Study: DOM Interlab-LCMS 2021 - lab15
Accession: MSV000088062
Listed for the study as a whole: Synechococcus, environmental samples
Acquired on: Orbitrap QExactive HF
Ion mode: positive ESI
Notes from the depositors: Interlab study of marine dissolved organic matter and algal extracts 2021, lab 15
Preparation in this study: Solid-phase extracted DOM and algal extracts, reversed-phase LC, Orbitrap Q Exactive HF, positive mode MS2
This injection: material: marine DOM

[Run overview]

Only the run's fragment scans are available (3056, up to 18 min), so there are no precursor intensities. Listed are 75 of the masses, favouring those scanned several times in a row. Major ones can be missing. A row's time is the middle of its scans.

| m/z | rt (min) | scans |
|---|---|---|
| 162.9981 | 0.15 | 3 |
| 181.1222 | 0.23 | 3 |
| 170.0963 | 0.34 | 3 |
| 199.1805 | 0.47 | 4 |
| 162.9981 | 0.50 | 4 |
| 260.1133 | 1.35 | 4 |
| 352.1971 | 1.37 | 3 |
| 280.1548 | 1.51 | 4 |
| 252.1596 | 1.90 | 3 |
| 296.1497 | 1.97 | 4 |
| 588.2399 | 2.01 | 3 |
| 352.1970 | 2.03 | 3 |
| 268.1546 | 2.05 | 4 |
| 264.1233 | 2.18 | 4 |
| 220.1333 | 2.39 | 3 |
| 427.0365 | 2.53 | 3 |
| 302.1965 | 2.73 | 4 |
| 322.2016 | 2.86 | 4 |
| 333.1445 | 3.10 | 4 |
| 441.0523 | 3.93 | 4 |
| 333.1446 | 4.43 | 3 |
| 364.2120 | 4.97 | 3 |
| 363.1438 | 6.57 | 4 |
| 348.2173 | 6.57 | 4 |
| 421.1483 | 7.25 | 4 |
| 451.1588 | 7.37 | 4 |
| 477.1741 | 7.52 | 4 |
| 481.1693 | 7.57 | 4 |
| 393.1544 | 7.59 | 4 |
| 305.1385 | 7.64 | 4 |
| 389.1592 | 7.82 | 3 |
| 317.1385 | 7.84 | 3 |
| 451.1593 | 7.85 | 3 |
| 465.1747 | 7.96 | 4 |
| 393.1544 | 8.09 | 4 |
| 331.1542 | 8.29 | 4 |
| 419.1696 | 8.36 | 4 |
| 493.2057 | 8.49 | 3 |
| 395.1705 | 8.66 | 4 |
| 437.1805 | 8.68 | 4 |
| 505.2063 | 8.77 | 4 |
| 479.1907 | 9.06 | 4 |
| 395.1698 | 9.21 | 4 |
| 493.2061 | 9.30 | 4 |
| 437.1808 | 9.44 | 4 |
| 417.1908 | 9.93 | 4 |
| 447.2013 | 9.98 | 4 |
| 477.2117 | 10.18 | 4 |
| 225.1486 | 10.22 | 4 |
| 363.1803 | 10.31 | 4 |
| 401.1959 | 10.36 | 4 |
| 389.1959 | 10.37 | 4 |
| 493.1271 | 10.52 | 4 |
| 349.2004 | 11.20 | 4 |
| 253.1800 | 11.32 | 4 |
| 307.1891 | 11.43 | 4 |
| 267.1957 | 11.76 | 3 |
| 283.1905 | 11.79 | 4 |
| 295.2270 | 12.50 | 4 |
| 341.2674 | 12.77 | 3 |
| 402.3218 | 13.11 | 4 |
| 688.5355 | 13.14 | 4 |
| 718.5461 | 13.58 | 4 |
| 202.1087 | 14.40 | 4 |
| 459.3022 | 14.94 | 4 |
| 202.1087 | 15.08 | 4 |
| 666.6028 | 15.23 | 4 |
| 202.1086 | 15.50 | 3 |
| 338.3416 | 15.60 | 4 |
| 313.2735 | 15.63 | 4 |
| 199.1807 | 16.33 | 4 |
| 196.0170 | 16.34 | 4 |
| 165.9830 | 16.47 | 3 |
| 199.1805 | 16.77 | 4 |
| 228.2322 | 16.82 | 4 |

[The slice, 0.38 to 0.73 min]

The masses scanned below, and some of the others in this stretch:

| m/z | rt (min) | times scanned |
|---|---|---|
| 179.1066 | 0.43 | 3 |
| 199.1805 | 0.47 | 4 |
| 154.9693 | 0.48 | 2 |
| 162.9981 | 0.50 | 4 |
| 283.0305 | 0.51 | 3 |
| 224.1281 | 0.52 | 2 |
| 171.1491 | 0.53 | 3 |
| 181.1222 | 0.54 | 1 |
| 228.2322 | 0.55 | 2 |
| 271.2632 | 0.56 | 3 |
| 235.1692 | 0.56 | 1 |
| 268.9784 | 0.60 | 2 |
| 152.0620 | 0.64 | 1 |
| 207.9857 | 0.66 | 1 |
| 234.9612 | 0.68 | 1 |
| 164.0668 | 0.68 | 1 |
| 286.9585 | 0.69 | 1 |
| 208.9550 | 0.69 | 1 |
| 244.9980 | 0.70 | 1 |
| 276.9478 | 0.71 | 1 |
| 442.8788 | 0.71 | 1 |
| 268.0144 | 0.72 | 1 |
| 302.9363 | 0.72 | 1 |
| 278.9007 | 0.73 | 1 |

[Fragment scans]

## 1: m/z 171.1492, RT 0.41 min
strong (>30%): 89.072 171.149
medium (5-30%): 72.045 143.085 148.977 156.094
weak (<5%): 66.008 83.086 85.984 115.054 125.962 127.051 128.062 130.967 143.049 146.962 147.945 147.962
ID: Tentatively 3-Cyclohexyl-1,1-dimethylurea, CN(C)C(=O)NC1CCCCC1 (C9H18N2O, [M+H]+). Estimated probability 0.56.
Candidates for C9H18N2O [M+H]+, with the chance of each:
  0.56 3-Cyclohexyl-1,1-dimethylurea, CN(C)C(=O)NC1CCCCC1
  0.44 something else
Annotated peaks:
  171.149: C9H19N2O+ (precursor)
  89.072: C3H9N2O+ (loss of C6H10)
  83.086: C6H11+ (loss of C3H8N2O)
  72.045: C3H6NO+ (loss of C6H13N)

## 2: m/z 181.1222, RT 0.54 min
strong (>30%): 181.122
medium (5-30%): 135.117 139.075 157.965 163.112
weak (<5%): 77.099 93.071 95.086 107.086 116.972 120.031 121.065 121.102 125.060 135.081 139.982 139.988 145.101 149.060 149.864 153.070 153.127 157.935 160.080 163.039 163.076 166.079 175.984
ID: Ion formula C11H17O2+; adduct and structure open. Estimated probability 1.00.
Annotated peaks:
  181.122: C11H17O2+ (precursor)
  163.112: C11H15O+ (loss of H2O)
  153.127: C10H17O+ (loss of CO)
  145.101: C11H13+ (loss of 2 H2O)
  139.075: C8H11O2+ (loss of C3H6)
  135.117: C10H15+ (loss of CH2O2)
  135.081: C9H11O+ (loss of C2H6O)
  125.060: C7H9O2+ (loss of C4H8)
  121.102: C9H13+ (loss of C2H4O2)
  121.065: C8H9O+ (loss of C3H8O)
  107.086: C8H11+ (loss of C3H6O2)
  95.086: C7H11+ (loss of C4H6O2)
  93.071: C7H9+ (loss of C4H8O2)

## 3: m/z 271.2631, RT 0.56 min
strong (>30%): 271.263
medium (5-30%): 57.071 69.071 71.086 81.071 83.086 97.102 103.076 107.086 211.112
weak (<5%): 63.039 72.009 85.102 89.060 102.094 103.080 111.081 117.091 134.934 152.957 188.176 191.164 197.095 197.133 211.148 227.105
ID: Ion C17H35O2+, likely [M+H]+ of C17H34O2; structure open. Estimated probability 0.79.
Annotated peaks:
  271.263: C17H35O2+ (precursor)
  117.091: C6H13O2+
  111.081: C7H11O+
  107.086: C8H11+
  103.076: C5H11O2+
  97.102: C7H13+
  85.102: C6H13+
  83.086: C6H11+
  81.071: C6H9+
  71.086: C5H11+
  69.071: C5H9+
  57.071: C4H9+

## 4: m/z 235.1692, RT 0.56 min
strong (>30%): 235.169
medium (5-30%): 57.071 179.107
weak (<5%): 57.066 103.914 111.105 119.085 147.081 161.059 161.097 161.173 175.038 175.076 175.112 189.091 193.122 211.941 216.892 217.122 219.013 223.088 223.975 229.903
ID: Ion formula C15H23O2+; adduct and structure open. Estimated probability 0.95.
Candidates for C15H22O2 [M+H]+, with the chance of each:
  0.43 Petasol, C=C(C)C1CC2(C)C(=CC1=O)CCC(O)C2C
  0.57 something else
Annotated peaks:
  235.169: C15H23O2+ (precursor)
  193.122: C12H17O2+ (loss of C3H6)
  179.107: C11H15O2+ (loss of C4H8)
  175.112: C12H15O+ (loss of C3H8O)
  161.097: C11H13O+ (loss of C4H10O)
  147.081: C10H11O+ (loss of C5H12O)
  119.085: C9H11+
  57.071: C4H9+

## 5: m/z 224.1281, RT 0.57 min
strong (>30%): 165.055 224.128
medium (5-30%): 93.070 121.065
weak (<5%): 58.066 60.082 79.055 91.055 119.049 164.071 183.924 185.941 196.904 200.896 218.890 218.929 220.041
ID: Ion formula C12H18NO3+; adduct and structure open. Estimated probability 1.00.
Candidates for C12H18NO3 [M]+, with the chance of each:
  0.10 tyrosine betaine, C[N+](C)(C)C(Cc1ccc(O)cc1)C(=O)O
  0.05 C[N+](C)(C)CC(OC(=O)O)c1ccccc1 (in silico)
  0.85 something else
Annotated peaks:
  224.128: C12H18NO3+ (precursor)
  165.055: C9H9O3+ (loss of C3H9N)
  121.065: C8H9O+
  93.070: C7H9+
  79.055: C6H7+
  60.082: C3H10N+
  58.066: C3H8N+

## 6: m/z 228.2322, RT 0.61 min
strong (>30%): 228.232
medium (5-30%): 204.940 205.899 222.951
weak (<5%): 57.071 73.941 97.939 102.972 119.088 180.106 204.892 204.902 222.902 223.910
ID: Likely inorganic or metal-containing ion. Estimated probability 0.80.

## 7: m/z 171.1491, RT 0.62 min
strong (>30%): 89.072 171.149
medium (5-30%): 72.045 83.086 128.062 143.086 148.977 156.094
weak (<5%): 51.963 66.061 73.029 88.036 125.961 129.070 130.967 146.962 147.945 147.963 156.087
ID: Tentatively 3-Cyclohexyl-1,1-dimethylurea, CN(C)C(=O)NC1CCCCC1 (C9H18N2O, [M+H]+).

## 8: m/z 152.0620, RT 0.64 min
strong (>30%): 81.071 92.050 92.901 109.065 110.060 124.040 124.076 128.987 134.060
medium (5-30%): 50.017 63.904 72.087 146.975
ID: No formula scored well. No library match.

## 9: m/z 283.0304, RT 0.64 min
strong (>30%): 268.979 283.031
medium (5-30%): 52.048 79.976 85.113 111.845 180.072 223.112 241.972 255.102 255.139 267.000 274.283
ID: Likely inorganic or metal-containing ion. A better scan would help confirm this. Estimated probability 0.78.

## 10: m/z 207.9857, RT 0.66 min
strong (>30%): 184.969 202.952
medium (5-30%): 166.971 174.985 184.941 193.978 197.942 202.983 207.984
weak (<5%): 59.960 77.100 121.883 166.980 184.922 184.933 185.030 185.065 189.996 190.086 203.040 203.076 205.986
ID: Likely inorganic or metal-containing ion. Estimated probability 0.80.

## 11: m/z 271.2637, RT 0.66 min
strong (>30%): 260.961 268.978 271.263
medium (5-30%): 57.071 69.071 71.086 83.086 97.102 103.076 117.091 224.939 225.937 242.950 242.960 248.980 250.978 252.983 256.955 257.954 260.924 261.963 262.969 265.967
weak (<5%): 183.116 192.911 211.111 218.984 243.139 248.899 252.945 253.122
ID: Best ion formula, uncertain: C17H35O2+.

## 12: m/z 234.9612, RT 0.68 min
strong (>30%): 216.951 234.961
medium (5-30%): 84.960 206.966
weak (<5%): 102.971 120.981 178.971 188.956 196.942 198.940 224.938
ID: Likely inorganic or metal-containing ion. Estimated probability 0.80.

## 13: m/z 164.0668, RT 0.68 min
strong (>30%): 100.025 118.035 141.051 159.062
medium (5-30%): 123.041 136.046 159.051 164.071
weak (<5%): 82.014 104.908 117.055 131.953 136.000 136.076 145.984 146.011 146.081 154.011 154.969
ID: Probably not a sample metabolite as such: magnesium adduct ion, MgC6H10N3O+. Estimated probability 0.65.

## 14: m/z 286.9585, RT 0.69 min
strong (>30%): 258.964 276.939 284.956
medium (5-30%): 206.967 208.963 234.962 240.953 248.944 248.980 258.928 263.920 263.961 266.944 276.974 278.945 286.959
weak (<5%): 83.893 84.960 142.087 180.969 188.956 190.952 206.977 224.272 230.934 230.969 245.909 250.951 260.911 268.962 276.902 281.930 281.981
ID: Likely inorganic or metal-containing ion. Estimated probability 0.80.

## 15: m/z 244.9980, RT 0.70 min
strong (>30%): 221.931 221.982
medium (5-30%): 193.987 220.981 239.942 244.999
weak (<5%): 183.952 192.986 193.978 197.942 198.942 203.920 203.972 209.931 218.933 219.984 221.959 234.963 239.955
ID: Likely inorganic or metal-containing ion. Estimated probability 0.80.

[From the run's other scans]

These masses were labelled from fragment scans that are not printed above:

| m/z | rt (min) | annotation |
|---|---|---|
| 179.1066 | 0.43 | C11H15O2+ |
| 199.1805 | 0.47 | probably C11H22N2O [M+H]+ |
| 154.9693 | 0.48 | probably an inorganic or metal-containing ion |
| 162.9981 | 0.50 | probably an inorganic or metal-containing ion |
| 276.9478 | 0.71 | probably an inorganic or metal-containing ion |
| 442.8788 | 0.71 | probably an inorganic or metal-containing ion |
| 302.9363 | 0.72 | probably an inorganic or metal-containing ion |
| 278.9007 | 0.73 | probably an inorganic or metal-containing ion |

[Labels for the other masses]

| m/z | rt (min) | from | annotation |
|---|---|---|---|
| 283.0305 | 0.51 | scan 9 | probably an inorganic or metal-containing ion |
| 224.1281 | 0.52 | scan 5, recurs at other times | C12H18NO3+ (perhaps background, or a peak's tail) |
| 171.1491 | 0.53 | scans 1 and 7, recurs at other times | tentatively 3-Cyclohexyl-1,1-dimethylurea, C9H18N2O [M+H]+ (perhaps background, or a peak's tail) |
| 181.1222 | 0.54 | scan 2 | C11H17O2+ |
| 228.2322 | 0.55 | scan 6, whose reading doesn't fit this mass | unknown |
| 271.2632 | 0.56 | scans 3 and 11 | probably C17H34O2 [M+H]+ |
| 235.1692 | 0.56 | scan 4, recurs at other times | C15H23O2+ (perhaps background, or a peak's tail) |
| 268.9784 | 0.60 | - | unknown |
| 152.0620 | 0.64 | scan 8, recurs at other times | unknown (perhaps background, or a peak's tail) |
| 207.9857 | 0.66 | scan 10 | probably an inorganic or metal-containing ion |
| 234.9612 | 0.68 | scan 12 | probably an inorganic or metal-containing ion |
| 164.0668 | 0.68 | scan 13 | probably a magnesium adduct ion |
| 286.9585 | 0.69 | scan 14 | probably an inorganic or metal-containing ion |
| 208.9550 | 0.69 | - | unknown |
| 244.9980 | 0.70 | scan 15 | probably an inorganic or metal-containing ion |
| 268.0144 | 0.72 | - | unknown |